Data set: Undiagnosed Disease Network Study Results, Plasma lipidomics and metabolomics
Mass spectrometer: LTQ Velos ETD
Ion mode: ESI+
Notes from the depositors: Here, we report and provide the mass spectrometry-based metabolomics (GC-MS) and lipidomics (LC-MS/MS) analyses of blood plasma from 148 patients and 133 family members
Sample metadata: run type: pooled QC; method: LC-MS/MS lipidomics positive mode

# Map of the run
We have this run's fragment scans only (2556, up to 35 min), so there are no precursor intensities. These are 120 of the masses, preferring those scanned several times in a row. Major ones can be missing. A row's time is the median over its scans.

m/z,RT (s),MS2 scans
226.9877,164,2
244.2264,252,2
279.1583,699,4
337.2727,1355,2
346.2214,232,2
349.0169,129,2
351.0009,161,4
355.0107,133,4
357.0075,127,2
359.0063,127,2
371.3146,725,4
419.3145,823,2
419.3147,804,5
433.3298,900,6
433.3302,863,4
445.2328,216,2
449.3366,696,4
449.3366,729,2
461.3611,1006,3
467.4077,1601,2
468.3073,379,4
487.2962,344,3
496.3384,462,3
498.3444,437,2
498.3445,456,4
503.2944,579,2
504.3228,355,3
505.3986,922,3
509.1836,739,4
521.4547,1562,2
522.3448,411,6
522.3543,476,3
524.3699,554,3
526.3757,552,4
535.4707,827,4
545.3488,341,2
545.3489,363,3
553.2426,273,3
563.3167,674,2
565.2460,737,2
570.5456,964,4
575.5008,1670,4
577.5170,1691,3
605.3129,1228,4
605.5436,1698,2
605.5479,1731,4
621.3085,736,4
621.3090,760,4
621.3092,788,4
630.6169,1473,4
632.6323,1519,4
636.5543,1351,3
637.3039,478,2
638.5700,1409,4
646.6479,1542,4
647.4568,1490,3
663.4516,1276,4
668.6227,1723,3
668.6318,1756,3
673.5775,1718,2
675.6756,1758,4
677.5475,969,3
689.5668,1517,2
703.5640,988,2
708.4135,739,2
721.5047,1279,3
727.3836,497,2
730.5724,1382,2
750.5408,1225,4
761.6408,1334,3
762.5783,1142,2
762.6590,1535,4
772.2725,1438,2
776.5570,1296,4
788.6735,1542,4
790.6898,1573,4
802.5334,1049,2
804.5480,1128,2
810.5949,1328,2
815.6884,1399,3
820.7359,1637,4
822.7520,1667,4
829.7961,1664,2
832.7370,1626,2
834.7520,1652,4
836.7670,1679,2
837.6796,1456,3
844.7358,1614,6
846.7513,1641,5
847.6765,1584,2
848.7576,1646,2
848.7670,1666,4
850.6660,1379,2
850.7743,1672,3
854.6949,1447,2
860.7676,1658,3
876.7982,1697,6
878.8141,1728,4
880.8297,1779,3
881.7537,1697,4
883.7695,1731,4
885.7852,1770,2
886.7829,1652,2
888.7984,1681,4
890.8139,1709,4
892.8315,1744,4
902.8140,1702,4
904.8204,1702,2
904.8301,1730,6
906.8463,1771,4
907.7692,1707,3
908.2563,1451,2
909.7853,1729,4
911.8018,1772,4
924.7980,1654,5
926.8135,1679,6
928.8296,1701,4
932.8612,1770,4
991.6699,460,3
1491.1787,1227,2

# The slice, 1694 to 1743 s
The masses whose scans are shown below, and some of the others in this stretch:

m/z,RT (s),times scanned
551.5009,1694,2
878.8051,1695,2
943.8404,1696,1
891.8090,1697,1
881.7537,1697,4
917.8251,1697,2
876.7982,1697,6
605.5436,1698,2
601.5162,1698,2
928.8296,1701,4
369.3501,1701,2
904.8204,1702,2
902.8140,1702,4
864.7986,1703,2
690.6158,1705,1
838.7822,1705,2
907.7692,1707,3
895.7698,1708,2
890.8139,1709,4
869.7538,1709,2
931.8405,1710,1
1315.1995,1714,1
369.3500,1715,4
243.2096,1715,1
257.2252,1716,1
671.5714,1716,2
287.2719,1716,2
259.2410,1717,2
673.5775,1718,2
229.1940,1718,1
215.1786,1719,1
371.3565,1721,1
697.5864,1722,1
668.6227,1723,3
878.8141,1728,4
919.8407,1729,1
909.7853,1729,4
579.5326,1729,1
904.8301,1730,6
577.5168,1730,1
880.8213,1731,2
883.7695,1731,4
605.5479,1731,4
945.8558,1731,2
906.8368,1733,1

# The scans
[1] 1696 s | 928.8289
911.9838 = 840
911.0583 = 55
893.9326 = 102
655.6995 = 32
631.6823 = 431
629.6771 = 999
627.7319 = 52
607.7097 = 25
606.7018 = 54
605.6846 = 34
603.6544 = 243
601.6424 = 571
Best ion formula, uncertain: C59H110NO6+.

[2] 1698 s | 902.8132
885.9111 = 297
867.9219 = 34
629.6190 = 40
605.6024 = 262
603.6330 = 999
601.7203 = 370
Composition C57H108NO6+; not identified further.

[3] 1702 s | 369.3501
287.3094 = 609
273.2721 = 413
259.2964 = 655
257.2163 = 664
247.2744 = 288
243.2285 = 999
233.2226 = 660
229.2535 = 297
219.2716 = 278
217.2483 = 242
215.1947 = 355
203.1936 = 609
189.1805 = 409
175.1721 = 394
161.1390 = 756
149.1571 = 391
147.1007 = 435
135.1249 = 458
Best ion formula, uncertain: C27H45+. This scan alone may not settle the call. Much of the strong signal is not assigned to this ion.

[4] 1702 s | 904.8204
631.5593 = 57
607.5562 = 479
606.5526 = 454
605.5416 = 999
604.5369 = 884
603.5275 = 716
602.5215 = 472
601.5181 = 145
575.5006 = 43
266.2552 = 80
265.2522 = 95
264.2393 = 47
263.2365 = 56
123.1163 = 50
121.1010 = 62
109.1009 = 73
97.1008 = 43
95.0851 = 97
Composition C57H108NO6+; not identified further. What was isolated is the M+2 isotope of that ion.

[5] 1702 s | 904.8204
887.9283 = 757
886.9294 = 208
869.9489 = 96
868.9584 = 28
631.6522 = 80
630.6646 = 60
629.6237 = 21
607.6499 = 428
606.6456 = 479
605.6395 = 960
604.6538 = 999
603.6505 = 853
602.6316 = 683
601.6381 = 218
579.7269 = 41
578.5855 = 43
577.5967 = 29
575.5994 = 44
Composition C57H108NO6+; not identified further. What was isolated is the M+2 isotope of that ion.

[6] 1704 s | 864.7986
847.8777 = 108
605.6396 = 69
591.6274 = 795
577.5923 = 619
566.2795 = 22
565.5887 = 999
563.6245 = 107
Best ion formula, uncertain: C54H106NO6+.
Peaks: 565.5887 C38H77O2+ | 577.5923 C39H77O2+

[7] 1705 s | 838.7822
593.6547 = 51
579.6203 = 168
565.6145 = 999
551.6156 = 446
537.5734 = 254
Best ion formula, uncertain: C52H104NO6+. This scan alone may not settle the call. (p = 0.85)

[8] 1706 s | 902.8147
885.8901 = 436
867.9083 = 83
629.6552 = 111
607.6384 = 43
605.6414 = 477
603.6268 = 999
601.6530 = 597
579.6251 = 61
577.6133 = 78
Best ion formula, uncertain: C57H108NO6+.

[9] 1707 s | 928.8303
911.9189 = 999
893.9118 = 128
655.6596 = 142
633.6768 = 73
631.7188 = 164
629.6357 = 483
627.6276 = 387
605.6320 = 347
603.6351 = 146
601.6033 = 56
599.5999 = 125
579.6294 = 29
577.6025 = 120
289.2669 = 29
Composition C59H110NO6+; not identified further. This scan alone may not settle the call.

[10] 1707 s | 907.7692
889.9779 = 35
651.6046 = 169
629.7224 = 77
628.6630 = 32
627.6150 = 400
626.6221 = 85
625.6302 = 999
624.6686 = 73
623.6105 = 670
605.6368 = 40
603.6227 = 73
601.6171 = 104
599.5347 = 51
Composition C57H104NaO6+; not identified further. This scan alone may not settle the call.

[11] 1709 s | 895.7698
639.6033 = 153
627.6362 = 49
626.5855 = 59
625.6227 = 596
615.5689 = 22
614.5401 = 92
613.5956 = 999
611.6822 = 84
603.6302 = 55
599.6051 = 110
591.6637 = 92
Composition C56H104NaO6+; not identified further. This scan alone may not settle the call.

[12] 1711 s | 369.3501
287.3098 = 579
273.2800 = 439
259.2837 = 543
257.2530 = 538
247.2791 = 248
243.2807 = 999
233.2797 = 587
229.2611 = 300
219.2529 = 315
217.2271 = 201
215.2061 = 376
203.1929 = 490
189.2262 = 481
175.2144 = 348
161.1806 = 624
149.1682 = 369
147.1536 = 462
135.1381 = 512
Composition C27H45+; not identified further. This scan alone may not settle the call. Much of the strong signal is not assigned to this ion.

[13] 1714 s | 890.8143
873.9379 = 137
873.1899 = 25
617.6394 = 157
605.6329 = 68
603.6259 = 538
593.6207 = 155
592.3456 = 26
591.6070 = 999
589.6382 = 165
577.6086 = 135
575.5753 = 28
Best ion formula, uncertain: C56H108NO6+.
Peaks: 591.6070 C40H79O2+ | 593.6207 C40H81O2+

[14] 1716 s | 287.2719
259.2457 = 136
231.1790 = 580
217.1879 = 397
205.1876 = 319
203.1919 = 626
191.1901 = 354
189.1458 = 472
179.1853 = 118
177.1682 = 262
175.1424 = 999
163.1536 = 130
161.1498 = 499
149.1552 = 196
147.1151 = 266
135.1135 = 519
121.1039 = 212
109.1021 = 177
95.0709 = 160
Composition C21H35+; not identified further. This scan alone may not settle the call. Much of the strong signal is not assigned to this ion.

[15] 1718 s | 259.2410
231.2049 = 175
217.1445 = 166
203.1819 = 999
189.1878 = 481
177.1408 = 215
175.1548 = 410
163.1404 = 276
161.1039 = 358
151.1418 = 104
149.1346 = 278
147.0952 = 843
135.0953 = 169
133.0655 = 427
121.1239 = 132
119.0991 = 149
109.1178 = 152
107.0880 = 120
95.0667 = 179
Composition C19H31+; not identified further. This scan alone may not settle the call. Much of the strong signal is not assigned to this ion.

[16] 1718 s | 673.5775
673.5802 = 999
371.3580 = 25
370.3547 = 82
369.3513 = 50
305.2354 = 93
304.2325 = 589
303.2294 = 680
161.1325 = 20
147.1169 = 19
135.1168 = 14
Best ion formula, uncertain: C45H76NaO2+. What was isolated is the M+2 isotope of that ion.

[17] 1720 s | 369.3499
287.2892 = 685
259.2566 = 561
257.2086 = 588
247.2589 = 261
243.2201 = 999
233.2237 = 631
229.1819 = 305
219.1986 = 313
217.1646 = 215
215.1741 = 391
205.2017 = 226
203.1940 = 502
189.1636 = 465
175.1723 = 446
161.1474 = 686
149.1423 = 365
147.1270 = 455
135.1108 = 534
Best ion formula, uncertain: C27H45+. This scan alone may not settle the call. Much of the strong signal is not assigned to this ion.

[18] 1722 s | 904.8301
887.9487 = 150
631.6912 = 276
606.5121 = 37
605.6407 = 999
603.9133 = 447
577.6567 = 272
Best ion formula, uncertain: C57H110NO6+.

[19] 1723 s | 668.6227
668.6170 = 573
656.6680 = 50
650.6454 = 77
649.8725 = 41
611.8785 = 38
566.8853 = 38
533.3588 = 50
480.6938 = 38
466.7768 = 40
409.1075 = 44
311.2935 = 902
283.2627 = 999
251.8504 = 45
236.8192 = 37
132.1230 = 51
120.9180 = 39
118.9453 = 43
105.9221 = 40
Tentatively the lipid CE 18:2 (C45H76O2, [M+NH4]+). What was isolated is the M+2 isotope of that ion. (p = 0.52)

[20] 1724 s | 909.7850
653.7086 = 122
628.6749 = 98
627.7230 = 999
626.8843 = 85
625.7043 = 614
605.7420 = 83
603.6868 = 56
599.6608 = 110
Composition C57H106NaO6+; not identified further. This scan alone may not settle the call.

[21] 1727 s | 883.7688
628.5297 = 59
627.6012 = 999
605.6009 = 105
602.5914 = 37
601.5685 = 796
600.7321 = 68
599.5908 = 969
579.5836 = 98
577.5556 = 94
Composition C55H104NaO6+; not identified further. This scan alone may not settle the call.

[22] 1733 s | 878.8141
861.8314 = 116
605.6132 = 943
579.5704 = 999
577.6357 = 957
Best ion formula, uncertain: C55H108NO6+. This scan alone may not settle the call.

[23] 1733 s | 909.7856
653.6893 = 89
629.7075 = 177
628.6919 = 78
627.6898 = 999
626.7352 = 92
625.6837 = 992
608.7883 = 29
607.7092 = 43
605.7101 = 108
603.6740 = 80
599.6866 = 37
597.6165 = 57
Composition C57H106NaO6+; not identified further. This scan alone may not settle the call.

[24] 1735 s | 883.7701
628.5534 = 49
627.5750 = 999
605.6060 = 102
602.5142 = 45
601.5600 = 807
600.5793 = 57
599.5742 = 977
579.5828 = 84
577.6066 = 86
Composition C55H104NaO6+; not identified further. This scan alone may not settle the call.

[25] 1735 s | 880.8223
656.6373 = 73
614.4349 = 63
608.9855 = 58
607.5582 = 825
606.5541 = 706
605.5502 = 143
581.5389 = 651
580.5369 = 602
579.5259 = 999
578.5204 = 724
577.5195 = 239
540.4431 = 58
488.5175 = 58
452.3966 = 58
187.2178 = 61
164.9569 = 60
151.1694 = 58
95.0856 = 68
Composition C55H108NO6+; not identified further. What was isolated is the M+2 isotope of that ion.

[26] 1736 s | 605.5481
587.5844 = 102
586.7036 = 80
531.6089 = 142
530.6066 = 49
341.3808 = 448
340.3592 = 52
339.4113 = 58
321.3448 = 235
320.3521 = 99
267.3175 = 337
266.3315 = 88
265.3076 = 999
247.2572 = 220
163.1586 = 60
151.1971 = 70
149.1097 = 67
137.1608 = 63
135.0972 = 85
Composition C39H73O4+; not identified further. This scan alone may not settle the call.

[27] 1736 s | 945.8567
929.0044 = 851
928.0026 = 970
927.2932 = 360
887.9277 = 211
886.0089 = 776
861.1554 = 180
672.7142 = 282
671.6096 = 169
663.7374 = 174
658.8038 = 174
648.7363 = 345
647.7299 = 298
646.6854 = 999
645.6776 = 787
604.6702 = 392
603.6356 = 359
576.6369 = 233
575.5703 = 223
Best ion formula, uncertain: C59H113N2O6+. This ion alone may not settle the call.

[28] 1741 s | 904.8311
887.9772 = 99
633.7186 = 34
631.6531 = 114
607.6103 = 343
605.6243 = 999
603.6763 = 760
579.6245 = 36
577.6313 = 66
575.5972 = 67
Composition C57H110NO6+; not identified further. This scan alone may not settle the call.

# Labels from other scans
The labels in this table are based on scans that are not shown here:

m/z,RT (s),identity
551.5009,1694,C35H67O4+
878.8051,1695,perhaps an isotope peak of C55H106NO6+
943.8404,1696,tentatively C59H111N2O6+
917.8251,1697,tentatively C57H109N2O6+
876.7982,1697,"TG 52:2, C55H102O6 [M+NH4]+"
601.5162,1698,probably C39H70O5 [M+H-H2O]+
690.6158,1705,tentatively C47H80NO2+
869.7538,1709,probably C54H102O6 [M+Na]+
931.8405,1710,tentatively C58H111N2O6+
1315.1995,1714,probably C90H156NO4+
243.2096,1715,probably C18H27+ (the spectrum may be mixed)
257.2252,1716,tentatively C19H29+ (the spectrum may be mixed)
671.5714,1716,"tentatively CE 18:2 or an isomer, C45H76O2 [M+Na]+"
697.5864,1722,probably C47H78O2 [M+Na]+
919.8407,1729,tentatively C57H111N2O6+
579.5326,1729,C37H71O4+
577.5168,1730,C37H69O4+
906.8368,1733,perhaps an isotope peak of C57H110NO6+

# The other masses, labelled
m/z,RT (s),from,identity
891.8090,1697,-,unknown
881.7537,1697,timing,probably [M+Na]+ of the molecule that gives 876.7982 (TG 52:2)
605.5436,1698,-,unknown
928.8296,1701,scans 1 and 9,tentatively C59H110NO6+
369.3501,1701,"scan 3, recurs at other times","tentatively C27H45+ (the spectrum may be mixed) (perhaps background, or a peak's tail)"
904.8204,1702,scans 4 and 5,perhaps an isotope peak of C57H108NO6+
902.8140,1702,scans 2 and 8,probably C57H108NO6+
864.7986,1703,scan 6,tentatively C54H106NO6+
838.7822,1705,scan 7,tentatively C52H104NO6+
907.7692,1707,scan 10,probably C57H104NaO6+
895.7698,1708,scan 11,probably C56H104NaO6+
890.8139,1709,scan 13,tentatively C56H108NO6+
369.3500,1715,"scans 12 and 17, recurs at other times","probably C27H45+ (the spectrum may be mixed) (perhaps background, or a peak's tail)"
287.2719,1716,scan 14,probably C21H35+ (the spectrum may be mixed)
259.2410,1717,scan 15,probably C19H31+ (the spectrum may be mixed)
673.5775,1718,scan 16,perhaps an isotope peak of C45H76NaO2+
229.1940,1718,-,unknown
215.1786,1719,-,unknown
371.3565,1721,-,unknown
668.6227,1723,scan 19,perhaps an isotope peak of C45H80NO2+
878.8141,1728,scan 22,tentatively C55H108NO6+
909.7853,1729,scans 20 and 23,probably C57H106NaO6+
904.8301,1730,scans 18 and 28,tentatively C57H110NO6+
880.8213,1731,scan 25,perhaps an isotope peak of C55H108NO6+
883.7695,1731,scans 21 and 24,probably C55H104NaO6+
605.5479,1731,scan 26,probably C39H73O4+
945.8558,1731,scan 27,tentatively C59H113N2O6+

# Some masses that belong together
- At 1697 s, 2 masses probably come from one molecule, TG 52:2 (C55H102O6): 876.7982 [M+NH4]+ and 881.7537 [M+Na]+.